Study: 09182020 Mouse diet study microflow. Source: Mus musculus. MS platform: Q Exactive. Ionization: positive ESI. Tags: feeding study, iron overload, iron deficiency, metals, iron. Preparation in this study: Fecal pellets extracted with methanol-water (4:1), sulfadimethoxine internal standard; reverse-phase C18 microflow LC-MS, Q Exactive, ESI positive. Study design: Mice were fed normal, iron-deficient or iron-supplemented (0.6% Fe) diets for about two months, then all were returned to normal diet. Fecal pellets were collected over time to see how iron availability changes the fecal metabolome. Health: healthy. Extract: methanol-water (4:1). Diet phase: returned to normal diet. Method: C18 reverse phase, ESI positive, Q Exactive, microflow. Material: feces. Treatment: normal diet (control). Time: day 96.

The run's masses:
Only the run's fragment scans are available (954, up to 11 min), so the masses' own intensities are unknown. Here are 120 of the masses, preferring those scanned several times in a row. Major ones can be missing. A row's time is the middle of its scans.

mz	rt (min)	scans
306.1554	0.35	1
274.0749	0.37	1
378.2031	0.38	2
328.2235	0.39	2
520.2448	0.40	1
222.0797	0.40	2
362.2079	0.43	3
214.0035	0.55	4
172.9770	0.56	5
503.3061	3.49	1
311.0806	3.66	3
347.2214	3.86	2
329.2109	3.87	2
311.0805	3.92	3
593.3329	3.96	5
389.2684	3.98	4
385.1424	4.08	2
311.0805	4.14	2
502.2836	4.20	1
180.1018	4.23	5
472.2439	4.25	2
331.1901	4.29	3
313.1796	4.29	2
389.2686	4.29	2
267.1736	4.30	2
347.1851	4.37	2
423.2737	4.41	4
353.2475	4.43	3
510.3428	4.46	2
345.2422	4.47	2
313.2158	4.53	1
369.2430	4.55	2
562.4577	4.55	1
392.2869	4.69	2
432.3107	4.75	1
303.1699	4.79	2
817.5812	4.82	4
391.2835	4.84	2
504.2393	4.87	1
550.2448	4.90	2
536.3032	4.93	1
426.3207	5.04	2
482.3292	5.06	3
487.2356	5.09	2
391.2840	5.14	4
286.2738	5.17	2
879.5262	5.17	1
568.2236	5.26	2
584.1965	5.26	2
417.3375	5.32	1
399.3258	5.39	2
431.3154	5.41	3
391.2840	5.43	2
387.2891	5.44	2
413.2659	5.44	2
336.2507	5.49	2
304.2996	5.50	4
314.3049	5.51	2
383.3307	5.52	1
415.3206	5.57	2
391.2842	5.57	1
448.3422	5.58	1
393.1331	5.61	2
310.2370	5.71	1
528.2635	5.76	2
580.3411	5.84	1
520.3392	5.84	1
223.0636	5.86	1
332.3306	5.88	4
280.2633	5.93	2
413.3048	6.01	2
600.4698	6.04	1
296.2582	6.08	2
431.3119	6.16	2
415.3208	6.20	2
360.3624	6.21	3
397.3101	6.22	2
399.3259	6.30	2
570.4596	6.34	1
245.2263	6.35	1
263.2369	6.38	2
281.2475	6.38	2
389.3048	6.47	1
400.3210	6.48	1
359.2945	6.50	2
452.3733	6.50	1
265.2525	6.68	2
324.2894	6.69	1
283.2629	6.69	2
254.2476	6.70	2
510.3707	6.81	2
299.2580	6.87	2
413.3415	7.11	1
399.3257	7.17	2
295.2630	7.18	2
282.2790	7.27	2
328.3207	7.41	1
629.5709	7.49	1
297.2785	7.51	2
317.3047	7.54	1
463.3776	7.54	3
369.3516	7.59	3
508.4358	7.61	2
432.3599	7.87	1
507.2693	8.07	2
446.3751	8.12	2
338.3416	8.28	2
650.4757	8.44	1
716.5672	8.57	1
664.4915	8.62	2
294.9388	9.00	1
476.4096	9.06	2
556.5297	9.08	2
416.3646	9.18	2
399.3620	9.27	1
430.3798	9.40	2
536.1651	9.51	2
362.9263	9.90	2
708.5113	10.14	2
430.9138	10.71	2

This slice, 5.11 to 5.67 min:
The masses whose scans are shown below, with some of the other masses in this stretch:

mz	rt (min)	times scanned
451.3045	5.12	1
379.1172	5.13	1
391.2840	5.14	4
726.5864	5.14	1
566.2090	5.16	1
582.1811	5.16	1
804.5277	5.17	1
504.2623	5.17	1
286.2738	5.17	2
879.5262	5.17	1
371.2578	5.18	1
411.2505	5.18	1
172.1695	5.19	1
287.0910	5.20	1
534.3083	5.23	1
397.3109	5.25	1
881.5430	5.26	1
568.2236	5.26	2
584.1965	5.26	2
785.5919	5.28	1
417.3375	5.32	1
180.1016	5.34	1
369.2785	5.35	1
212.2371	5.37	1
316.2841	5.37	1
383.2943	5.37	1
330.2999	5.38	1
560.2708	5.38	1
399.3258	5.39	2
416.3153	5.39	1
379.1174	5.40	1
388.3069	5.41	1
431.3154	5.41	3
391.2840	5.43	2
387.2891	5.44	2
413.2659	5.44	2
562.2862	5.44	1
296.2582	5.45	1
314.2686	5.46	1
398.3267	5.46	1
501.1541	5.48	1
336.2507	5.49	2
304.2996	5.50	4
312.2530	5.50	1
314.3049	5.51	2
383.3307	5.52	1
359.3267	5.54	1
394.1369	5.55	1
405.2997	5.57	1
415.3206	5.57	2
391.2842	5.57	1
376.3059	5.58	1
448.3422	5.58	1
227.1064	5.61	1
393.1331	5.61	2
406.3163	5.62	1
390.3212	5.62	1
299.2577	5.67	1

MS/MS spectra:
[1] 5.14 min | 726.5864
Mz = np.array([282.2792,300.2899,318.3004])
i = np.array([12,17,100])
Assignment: Best ion formula, uncertain: C42H80NO8+. Estimated probability 0.82.
Fragment ions:
318.3004: C18H40NO3+
300.2899: C18H38NO2+
282.2792: C18H36NO+

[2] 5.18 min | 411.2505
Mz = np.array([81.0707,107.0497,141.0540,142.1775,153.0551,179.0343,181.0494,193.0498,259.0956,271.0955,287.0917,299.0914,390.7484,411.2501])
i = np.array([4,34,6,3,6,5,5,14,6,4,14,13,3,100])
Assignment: Likely formula C24H36O4 ([M+Na]+, ion C24H36NaO4+). This ion alone may not settle the call. Estimated probability 0.70.
Fragment ions:
411.2501: C24H36NaO4+ precursor
271.0955: C14H16NaO4+
193.0498: C10H9O4+
181.0494: C9H9O4+
179.0343: C9H7O4+
153.0551: C8H9O3+
141.0540: C7H9O3+
107.0497: C7H7O+
81.0707: C6H9+

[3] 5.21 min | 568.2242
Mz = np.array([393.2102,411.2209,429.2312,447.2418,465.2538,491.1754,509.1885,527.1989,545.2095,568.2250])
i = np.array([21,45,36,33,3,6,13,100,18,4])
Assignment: Candidate ion formulas, none certain: C31H35N3NaO4S+, score 0.15.

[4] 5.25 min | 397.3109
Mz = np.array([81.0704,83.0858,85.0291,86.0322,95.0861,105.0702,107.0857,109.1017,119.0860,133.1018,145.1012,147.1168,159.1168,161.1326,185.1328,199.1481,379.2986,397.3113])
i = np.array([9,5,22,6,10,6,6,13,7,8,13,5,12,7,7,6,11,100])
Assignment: The ion is C27H41O2+. Estimated probability 1.00.
Fragment ions:
397.3113: C27H41O2+ precursor
199.1481: C15H19+
185.1328: C14H17+
161.1326: C12H17+
159.1168: C12H15+
147.1168: C11H15+
145.1012: C11H13+
133.1018: C10H13+
119.0860: C9H11+
109.1017: C8H13+
107.0857: C8H11+
105.0702: C8H9+
95.0861: C7H11+
85.0291: C4H5O2+
83.0858: C6H11+
81.0704: C6H9+

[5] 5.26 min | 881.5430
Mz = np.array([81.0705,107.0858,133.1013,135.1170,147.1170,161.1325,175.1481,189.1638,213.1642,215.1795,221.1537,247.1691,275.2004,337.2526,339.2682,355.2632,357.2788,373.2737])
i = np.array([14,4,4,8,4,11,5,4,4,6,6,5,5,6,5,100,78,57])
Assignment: Low-mass fragments fit 161.1325 C12H17+, 135.1170 C10H15+, 81.0705 C6H9+.

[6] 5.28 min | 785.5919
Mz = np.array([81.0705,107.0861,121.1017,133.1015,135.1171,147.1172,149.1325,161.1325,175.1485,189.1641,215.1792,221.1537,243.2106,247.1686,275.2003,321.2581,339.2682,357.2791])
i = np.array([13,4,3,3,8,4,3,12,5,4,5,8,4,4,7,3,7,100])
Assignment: The ion is C48H81O8+. Estimated probability 1.00.
Fragment ions:
357.2791: C24H37O2+
339.2682: C24H35O+
275.2003: C18H27O2+
221.1537: C14H21O2+
215.1792: C16H23+
189.1641: C14H21+
175.1485: C13H19+
161.1325: C12H17+
135.1171: C10H15+
81.0705: C6H9+

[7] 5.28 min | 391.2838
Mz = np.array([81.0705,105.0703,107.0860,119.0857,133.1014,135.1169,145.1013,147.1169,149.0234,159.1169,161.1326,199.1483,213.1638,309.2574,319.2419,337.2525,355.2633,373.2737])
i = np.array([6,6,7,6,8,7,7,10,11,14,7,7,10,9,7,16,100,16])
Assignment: [M+H-H2O]+, C24H40O5, C12(C)CCC(O)CC1CC(O)C1C2CC(O)C2(C)C(C(C)CCC(=O)O)CCC12, cholic acid [level 2].
Fragment ions:
373.2737: C24H37O3+ loss of H2O
355.2633: C24H35O2+ loss of 2 H2O
337.2525: C24H33O+ loss of 3 H2O
319.2419: C24H31+
309.2574: C23H33+
213.1638: C16H21+
199.1483: C15H19+
161.1326: C12H17+
159.1169: C12H15+
149.0234: C8H5O3+
147.1169: C11H15+
145.1013: C11H13+
135.1169: C10H15+
133.1014: C10H13+
119.0857: C9H11+
107.0860: C8H11+
105.0703: C8H9+
81.0705: C6H9+

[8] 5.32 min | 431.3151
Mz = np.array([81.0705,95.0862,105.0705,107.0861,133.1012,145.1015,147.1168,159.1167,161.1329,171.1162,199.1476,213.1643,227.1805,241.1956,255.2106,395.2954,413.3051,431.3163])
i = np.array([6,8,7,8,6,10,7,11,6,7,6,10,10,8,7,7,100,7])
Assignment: C27H46O6, [M+H-2H2O]+, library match (level 2). SMILES CC(CCCC(CO)C(=O)O)C1CCC2C3C(O)CC4CC(O)CCC4(C)C3CC(O)C12C Stereochemistry is not determined.
Fragment ions:
431.3163: C27H43O4+ precursor
413.3051: C27H41O3+ loss of H2O
395.2954: C27H39O2+ loss of 2 H2O
255.2106: C19H27+
241.1956: C18H25+
227.1805: C17H23+
213.1643: C16H21+
199.1476: C15H19+
171.1162: C13H15+
161.1329: C12H17+
159.1167: C12H15+
147.1168: C11H15+
145.1015: C11H13+
133.1012: C10H13+
107.0861: C8H11+
105.0705: C8H9+
95.0862: C7H11+

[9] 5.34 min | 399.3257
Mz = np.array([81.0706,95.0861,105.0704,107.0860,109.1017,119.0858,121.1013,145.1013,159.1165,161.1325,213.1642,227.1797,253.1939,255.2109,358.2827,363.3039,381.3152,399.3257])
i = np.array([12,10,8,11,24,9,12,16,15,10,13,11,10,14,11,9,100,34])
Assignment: The ion is C27H43O2+. Estimated probability 1.00.
Fragment ions:
399.3257: C27H43O2+ precursor
381.3152: C27H41O+ loss of H2O
363.3039: C27H39+ loss of 2 H2O
255.2109: C19H27+
227.1797: C17H23+
213.1642: C16H21+
161.1325: C12H17+
159.1165: C12H15+
145.1013: C11H13+
119.0858: C9H11+
109.1017: C8H13+
107.0860: C8H11+
105.0704: C8H9+
95.0861: C7H11+
81.0706: C6H9+

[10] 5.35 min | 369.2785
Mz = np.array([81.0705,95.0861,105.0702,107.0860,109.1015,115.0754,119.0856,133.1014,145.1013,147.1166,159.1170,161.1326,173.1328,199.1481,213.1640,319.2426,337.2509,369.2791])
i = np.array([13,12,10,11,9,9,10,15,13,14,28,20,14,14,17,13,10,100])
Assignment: The ion is C25H37O2+. Estimated probability 1.00.
Fragment ions:
369.2791: C25H37O2+ precursor
319.2426: C24H31+
213.1640: C16H21+
199.1481: C15H19+
173.1328: C13H17+
161.1326: C12H17+
159.1170: C12H15+
147.1166: C11H15+
145.1013: C11H13+
133.1014: C10H13+
119.0856: C9H11+
115.0754: C6H11O2+
109.1015: C8H13+
107.0860: C8H11+
105.0702: C8H9+
95.0861: C7H11+
81.0705: C6H9+

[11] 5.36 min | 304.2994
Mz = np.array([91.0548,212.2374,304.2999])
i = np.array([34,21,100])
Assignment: [M]+ of C21H38N: Benzododecinium, CCCCCCCCCCCC[N+](C)(C)Cc1ccccc1, or an isomer much like it. Estimated probability 0.97.
Fragment ions:
304.2999: C21H38N+ precursor
212.2374: C14H30N+ loss of C7H8
91.0548: C7H7+

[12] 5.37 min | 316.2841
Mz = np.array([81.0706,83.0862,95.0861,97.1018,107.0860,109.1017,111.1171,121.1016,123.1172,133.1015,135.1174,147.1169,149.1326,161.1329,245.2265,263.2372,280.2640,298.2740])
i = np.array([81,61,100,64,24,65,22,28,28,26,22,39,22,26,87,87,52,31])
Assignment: The ion is C18H38NO3+. Estimated probability 1.00.
Fragment ions:
298.2740: C18H36NO2+ loss of H2O
280.2640: C18H34NO+ loss of 2 H2O
263.2372: C18H31O+ loss of 2 H2O + NH3
245.2265: C18H29+
161.1329: C12H17+
149.1326: C11H17+
147.1169: C11H15+
135.1174: C10H15+
133.1015: C10H13+
123.1172: C9H15+
111.1171: C8H15+
109.1017: C8H13+
107.0860: C8H11+
97.1018: C7H13+
95.0861: C7H11+
83.0862: C6H11+
81.0706: C6H9+

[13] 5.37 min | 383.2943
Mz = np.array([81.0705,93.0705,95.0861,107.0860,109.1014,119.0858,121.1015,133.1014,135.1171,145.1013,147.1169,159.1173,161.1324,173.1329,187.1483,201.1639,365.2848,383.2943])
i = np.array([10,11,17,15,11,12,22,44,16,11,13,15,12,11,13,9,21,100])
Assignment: The ion is C26H39O2+. Estimated probability 1.00.
Fragment ions:
383.2943: C26H39O2+ precursor
365.2848: C26H37O+ loss of H2O
201.1639: C15H21+
187.1483: C14H19+
173.1329: C13H17+
161.1324: C12H17+
159.1173: C12H15+
147.1169: C11H15+
145.1013: C11H13+
135.1171: C10H15+
133.1014: C10H13+
119.0858: C9H11+
109.1014: C8H13+
107.0860: C8H11+
95.0861: C7H11+
93.0705: C7H9+
81.0705: C6H9+

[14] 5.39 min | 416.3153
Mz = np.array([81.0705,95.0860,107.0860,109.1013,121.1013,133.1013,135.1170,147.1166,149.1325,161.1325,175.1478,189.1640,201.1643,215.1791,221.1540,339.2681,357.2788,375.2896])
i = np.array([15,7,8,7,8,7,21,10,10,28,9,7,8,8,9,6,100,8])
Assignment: The ion is C26H42NO3+. Estimated probability 0.96.
Fragment ions:
375.2896: C24H39O3+ loss of C2H3N
357.2788: C24H37O2+ loss of C2H5NO
339.2681: C24H35O+ loss of C2H7NO2
221.1540: C14H21O2+
215.1791: C16H23+
201.1643: C15H21+
189.1640: C14H21+
175.1478: C13H19+
161.1325: C12H17+
149.1325: C11H17+
147.1166: C11H15+
135.1170: C10H15+
133.1013: C10H13+
109.1013: C8H13+
107.0860: C8H11+
95.0860: C7H11+
81.0705: C6H9+

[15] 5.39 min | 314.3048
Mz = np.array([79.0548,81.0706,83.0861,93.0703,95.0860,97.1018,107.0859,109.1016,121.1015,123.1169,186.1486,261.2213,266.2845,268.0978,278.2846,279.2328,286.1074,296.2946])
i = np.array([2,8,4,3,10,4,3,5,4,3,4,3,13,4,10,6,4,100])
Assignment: The ion is C19H40NO2+. Estimated probability 1.00.
Fragment ions:
296.2946: C19H38NO+ loss of H2O
278.2846: C19H36N+ loss of 2 H2O
266.2845: C18H36N+ loss of CH4O2
109.1016: C8H13+
95.0860: C7H11+
83.0861: C6H11+
81.0706: C6H9+

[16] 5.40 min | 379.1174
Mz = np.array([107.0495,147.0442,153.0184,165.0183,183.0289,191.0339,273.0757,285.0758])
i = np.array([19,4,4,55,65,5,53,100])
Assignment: The ion is C22H19O6+. Estimated probability 1.00.
Fragment ions:
285.0758: C16H13O5+ loss of C6H6O
273.0757: C15H13O5+
191.0339: C10H7O4+
183.0289: C8H7O5+
165.0183: C8H5O4+
147.0442: C9H7O2+
107.0495: C7H7O+

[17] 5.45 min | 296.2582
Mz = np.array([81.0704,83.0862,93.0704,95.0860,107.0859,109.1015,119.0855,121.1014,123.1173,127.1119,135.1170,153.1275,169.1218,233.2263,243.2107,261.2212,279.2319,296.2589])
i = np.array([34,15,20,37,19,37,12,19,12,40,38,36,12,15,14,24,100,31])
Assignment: The ion is C18H34NO2+. Estimated probability 0.98.
Fragment ions:
296.2589: C18H34NO2+ precursor
279.2319: C18H31O2+ loss of NH3
261.2212: C18H29O+ loss of H2O + NH3
243.2107: C18H27+ loss of 2 H2O + NH3
233.2263: C17H29+ loss of CH5NO2
169.1218: C10H17O2+
153.1275: C10H17O+
135.1170: C10H15+
127.1119: C8H15O+
123.1173: C9H15+
119.0855: C9H11+
109.1015: C8H13+
107.0859: C8H11+
95.0860: C7H11+
93.0704: C7H9+
83.0862: C6H11+
81.0704: C6H9+

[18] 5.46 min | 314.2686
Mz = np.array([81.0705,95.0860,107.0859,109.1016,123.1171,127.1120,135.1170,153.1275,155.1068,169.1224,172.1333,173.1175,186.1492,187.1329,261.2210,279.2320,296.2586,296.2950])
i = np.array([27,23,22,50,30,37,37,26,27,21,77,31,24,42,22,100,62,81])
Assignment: The ion is C18H36NO3+. Estimated probability 1.00. Likely class: Fatty Acyls.
Fragment ions:
296.2586: C18H34NO2+ loss of H2O
279.2320: C18H31O2+ loss of H2O + NH3
261.2210: C18H29O+ loss of 2 H2O + NH3
187.1329: C10H19O3+
186.1492: C10H20NO2+
173.1175: C9H17O3+
172.1333: C9H18NO2+
169.1224: C10H17O2+
155.1068: C9H15O2+
153.1275: C10H17O+
135.1170: C10H15+
127.1120: C8H15O+
123.1171: C9H15+
109.1016: C8H13+
107.0859: C8H11+
95.0860: C7H11+
81.0705: C6H9+

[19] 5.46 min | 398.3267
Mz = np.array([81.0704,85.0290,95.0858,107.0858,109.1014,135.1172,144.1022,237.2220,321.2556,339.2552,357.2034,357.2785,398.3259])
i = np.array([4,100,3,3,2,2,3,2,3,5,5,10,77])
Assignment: Fragments are those of a acylcarnitine. Mass fits CAR 16:1, C23H43NO4, as [M+H]+.
Fragment ions:
398.3259: C23H44NO4+ precursor
85.0290: C4H5O2+

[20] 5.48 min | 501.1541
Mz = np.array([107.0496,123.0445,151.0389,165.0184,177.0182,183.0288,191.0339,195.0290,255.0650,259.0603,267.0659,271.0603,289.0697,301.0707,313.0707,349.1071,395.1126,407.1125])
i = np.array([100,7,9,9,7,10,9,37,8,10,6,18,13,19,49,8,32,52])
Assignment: Likely formula C29H24O8 ([M+H]+, ion C29H25O8+). Estimated probability 0.97.
Fragment ions:
407.1125: C23H19O7+ loss of C6H6O
395.1126: C22H19O7+
349.1071: C21H17O5+
313.0707: C17H13O6+
301.0707: C16H13O6+
271.0603: C15H11O5+
267.0659: C16H11O4+
259.0603: C14H11O5+
255.0650: C15H11O4+
195.0290: C9H7O5+
191.0339: C10H7O4+
183.0288: C8H7O5+
177.0182: C9H5O4+
165.0184: C8H5O4+
151.0389: C8H7O3+
123.0445: C7H7O2+
107.0496: C7H7O+
Candidates for C29H24O8 [M+H]+, with the chance of each:
gericudranin D, O=C1c2c(O)c(Cc3ccc(O)cc3)c(O)c(Cc3ccc(O)cc3)c2OC(c2ccc(O)cc2)C1O, p=0.14
not listed, p=0.86

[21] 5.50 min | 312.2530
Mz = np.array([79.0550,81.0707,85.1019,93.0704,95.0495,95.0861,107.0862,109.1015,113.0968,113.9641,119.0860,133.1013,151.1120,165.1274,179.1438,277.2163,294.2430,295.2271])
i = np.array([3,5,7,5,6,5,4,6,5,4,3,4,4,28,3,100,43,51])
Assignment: The ion is C18H34NO3+. Estimated probability 1.00.
Fragment ions:
295.2271: C18H31O3+ loss of NH3
294.2430: C18H32NO2+ loss of H2O
277.2163: C18H29O2+ loss of H2O + NH3
165.1274: C11H17O+
151.1120: C10H15O+
113.0968: C7H13O+
109.1015: C8H13+
95.0861: C7H11+
95.0495: C6H7O+
93.0704: C7H9+
85.1019: C6H13+
81.0707: C6H9+

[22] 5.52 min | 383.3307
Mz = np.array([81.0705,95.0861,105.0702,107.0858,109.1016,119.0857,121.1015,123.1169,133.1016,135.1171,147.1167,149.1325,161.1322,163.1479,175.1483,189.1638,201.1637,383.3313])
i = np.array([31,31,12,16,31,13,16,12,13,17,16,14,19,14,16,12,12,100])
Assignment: The ion is C27H43O+. Estimated probability 1.00.
Fragment ions:
383.3313: C27H43O+ precursor
201.1637: C15H21+
189.1638: C14H21+
175.1483: C13H19+
163.1479: C12H19+
161.1322: C12H17+
149.1325: C11H17+
147.1167: C11H15+
135.1171: C10H15+
133.1016: C10H13+
123.1169: C9H15+
119.0857: C9H11+
109.1016: C8H13+
107.0858: C8H11+
105.0702: C8H9+
95.0861: C7H11+
81.0705: C6H9+

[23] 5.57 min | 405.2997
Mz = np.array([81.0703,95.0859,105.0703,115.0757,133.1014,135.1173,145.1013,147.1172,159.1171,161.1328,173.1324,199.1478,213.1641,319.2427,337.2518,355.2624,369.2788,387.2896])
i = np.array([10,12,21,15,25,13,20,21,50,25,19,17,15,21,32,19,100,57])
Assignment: Level 3: C25H40O4 | [M+H]+ | COC(=O)CCC(C)C1CCC2C3CC(=O)C4CC(O)CCC4(C)C3CCC12C or isomer.
Fragment ions:
387.2896: C25H39O3+ loss of H2O
369.2788: C25H37O2+ loss of 2 H2O
319.2427: C24H31+
213.1641: C16H21+
199.1478: C15H19+
173.1324: C13H17+
161.1328: C12H17+
159.1171: C12H15+
147.1172: C11H15+
145.1013: C11H13+
135.1173: C10H15+
133.1014: C10H13+
115.0757: C6H11O2+
105.0703: C8H9+
95.0859: C7H11+
81.0703: C6H9+

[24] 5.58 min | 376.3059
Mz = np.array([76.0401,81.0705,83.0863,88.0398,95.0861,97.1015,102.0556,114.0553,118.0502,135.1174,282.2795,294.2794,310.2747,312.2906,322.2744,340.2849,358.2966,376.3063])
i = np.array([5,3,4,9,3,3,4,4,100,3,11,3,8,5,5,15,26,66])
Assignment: Likely formula C20H41NO5 ([M+H]+, ion C20H42NO5+). Estimated probability 0.99.
Fragment ions:
376.3063: C20H42NO5+ precursor
358.2966: C20H40NO4+ loss of H2O
340.2849: C20H38NO3+ loss of 2 H2O
322.2744: C20H36NO2+ loss of 3 H2O
312.2906: C19H38NO2+ loss of CH2O2 + H2O
310.2747: C19H36NO2+
282.2795: C18H36NO+ loss of C2H6O4
118.0502: C4H8NO3+
114.0553: C5H8NO2+
102.0556: C4H8NO2+
88.0398: C3H6NO2+
76.0401: C2H6NO2+
Candidates for C20H41NO5 [M+H]+, with the chance of each:
CCCCCCCCCCCCCCC(O)C(O)C(CO)NCC(=O)O (in silico), p=0.17
not listed, p=0.83

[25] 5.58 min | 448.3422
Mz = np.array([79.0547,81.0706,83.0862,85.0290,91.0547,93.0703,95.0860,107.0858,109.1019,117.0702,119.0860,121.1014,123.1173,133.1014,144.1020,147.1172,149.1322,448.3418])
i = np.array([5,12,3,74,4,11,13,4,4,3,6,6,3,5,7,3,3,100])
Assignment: Tentative: CAR 20:4 (C27H45NO4, [M+H]+). The chain is known only by its carbons and double bonds.
Fragment ions:
448.3418: C27H46NO4+ precursor
147.1172: C11H15+
144.1020: C7H14NO2+
133.1014: C10H13+
123.1173: C9H15+
119.0860: C9H11+
117.0702: C9H9+
109.1019: C8H13+
107.0858: C8H11+
95.0860: C7H11+
93.0703: C7H9+
91.0547: C7H7+
85.0290: C4H5O2+
83.0862: C6H11+
81.0706: C6H9+
79.0547: C6H7+

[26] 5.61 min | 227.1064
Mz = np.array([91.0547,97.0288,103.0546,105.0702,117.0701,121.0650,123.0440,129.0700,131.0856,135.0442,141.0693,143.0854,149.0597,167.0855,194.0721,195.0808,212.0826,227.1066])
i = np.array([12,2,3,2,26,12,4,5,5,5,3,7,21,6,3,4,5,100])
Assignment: [M+H]+ of C15H14O2; best candidate, uncertain: Pinosylvin methyl ether, COc1cc(O)cc(C=Cc2ccccc2)c1. Estimated probability 0.65.
Fragment ions:
227.1066: C15H15O2+ precursor
212.0826: C14H12O2+•
195.0808: C14H11O+ loss of CH4O
194.0721: C14H10O+•
167.0855: C13H11+ loss of C2H4O2
149.0597: C9H9O2+ loss of C6H6
143.0854: C11H11+ loss of C4H4O2
141.0693: C11H9+ loss of C4H6O2
135.0442: C8H7O2+ loss of C7H8
131.0856: C10H11+ loss of C5H4O2
129.0700: C10H9+ loss of C5H6O2
123.0440: C7H7O2+
121.0650: C8H9O+
117.0701: C9H9+
105.0702: C8H9+
103.0546: C8H7+
97.0288: C5H5O2+
91.0547: C7H7+
Candidates for C15H14O2 [M+H]+, with the chance of each:
Pinosylvin methyl ether, COc1cc(O)cc(C=Cc2ccccc2)c1, p=0.65
C=C1C(OC)=CC(=O)C1C=Cc1ccccc1, p=0.04
5-methoxy-2-[(E)-2-phenylethenyl]phenol, COc1ccc(C=Cc2ccccc2)c(O)c1, p=0.03
not listed, p=0.28

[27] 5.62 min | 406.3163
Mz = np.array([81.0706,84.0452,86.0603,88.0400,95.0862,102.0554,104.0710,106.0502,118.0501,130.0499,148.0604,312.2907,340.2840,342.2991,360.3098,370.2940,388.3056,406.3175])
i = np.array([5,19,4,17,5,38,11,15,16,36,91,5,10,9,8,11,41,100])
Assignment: Likely formula C21H43NO6 ([M+H]+, ion C21H44NO6+). Estimated probability 0.99.
Fragment ions:
406.3175: C21H44NO6+ precursor
388.3056: C21H42NO5+ loss of H2O
340.2840: C20H38NO3+
312.2907: C19H38NO2+ loss of C2H6O4
148.0604: C5H10NO4+
130.0499: C5H8NO3+
118.0501: C4H8NO3+
106.0502: C3H8NO3+
104.0710: C4H10NO2+
102.0554: C4H8NO2+
95.0862: C7H11+
88.0400: C3H6NO2+
86.0603: C4H8NO+
84.0452: C4H6NO+
81.0706: C6H9+

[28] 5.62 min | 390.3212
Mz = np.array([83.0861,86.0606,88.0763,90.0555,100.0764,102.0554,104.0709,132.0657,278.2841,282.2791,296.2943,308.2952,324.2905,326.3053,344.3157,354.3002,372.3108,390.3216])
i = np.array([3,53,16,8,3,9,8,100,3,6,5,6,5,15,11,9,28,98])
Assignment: Likely formula C21H43NO5 ([M+H]+, ion C21H44NO5+). Estimated probability 0.99.
Fragment ions:
390.3216: C21H44NO5+ precursor
372.3108: C21H42NO4+ loss of H2O
354.3002: C21H40NO3+ loss of 2 H2O
344.3157: C20H42NO3+ loss of CH2O2
326.3053: C20H40NO2+ loss of CH2O2 + H2O
324.2905: C20H38NO2+
308.2952: C20H38NO+
296.2943: C19H38NO+ loss of C2H6O4
282.2791: C18H36NO+
132.0657: C5H10NO3+
104.0709: C4H10NO2+
102.0554: C4H8NO2+
90.0555: C3H8NO2+
88.0763: C4H10NO+
86.0606: C4H8NO+
Candidates for C21H43NO5 [M+H]+, with the chance of each:
CCCCCCCCCCCCCCC(O)C(O)C(CO)NC(C)C(=O)O (in silico), p=0.18
not listed, p=0.82

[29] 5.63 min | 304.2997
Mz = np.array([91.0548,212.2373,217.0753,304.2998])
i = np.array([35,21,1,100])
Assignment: The ion is C21H38N+. Estimated probability 1.00.
Fragment ions:
304.2998: C21H38N+ precursor
212.2373: C14H30N+ loss of C7H8
91.0548: C7H7+

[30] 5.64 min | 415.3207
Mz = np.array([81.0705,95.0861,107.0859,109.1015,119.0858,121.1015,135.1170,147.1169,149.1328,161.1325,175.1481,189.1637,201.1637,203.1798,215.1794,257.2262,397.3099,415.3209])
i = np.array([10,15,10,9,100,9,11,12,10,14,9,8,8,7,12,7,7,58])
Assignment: The ion is C27H43O3+. Estimated probability 1.00. Likely class: Steroids and steroid derivatives.
Fragment ions:
415.3209: C27H43O3+ precursor
397.3099: C27H41O2+ loss of H2O
257.2262: C19H29+
215.1794: C16H23+
203.1798: C15H23+
201.1637: C15H21+
189.1637: C14H21+
175.1481: C13H19+
161.1325: C12H17+
149.1328: C11H17+
147.1169: C11H15+
135.1170: C10H15+
119.0858: C9H11+
109.1015: C8H13+
107.0859: C8H11+
95.0861: C7H11+
81.0705: C6H9+

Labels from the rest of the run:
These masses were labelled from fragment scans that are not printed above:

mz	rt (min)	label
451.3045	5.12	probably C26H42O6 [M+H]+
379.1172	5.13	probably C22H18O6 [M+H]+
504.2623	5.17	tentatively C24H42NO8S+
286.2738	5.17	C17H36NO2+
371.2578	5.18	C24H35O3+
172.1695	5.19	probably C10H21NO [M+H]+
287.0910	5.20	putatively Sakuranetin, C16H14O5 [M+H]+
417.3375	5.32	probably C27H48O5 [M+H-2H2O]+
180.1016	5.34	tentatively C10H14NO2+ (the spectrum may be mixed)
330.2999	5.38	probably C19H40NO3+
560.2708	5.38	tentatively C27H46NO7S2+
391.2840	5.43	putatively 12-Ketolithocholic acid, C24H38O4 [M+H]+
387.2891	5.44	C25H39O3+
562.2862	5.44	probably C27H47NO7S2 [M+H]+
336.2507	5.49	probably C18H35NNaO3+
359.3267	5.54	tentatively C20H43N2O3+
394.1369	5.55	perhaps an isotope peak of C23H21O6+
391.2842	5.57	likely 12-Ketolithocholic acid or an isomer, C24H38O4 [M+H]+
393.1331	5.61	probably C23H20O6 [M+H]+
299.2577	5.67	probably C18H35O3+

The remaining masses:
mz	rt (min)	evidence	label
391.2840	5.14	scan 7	putatively cholic acid, C24H40O5 [M+H-H2O]+
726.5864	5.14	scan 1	tentatively C42H80NO8+
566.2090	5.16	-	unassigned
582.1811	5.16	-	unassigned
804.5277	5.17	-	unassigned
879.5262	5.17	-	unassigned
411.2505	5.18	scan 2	probably C24H36O4 [M+Na]+
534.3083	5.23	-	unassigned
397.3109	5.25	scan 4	C27H41O2+
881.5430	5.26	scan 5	unassigned
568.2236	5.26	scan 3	unassigned
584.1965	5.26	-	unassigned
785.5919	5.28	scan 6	C48H81O8+
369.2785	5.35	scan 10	C25H37O2+
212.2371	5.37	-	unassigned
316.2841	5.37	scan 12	C18H38NO3+
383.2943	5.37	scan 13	C26H39O2+
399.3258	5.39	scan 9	C27H43O2+
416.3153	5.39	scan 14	C26H42NO3+
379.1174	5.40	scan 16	C22H19O6+
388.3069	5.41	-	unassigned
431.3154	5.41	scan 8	putatively CC(CCCC(CO)C(=O)O)C1CCC2C3C(O)CC4CC(O)CCC4(C)C3CC(O)C12C, C27H46O6 [M+H-2H2O]+
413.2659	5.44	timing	probably [M+Na]+ of the molecule that gives 391.2840 (putatively 12-Ketolithocholic acid)
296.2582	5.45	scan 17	C18H34NO2+
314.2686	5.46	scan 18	C18H36NO3+
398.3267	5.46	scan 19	CAR 16:1, C23H43NO4 [M+H]+
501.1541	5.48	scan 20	probably C29H24O8 [M+H]+
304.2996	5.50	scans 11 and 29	Benzododecinium or an isomer, C21H38N [M]+, usually a lab contaminant
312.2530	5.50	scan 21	C18H34NO3+
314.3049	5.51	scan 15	C19H40NO2+
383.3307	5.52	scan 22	C27H43O+
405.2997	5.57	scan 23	tentatively COC(=O)CCC(C)C1CCC2C3CC(=O)C4CC(O)CCC4(C)C3CCC12C or an isomer, C25H40O4 [M+H]+
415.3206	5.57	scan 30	C27H43O3+
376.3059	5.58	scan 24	probably C20H41NO5 [M+H]+
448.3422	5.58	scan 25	tentatively CAR 20:4 or an isomer, C27H45NO4 [M+H]+
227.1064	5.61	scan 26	tentatively Pinosylvin methyl ether, C15H14O2 [M+H]+
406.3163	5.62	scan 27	probably C21H43NO6 [M+H]+
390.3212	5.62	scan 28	probably C21H43NO5 [M+H]+

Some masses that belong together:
- At 5.43 min, 2 masses probably come from one molecule, putatively 12-Ketolithocholic acid (C24H38O4): 391.2840 [M+H]+ and 413.2659 [M+Na]+.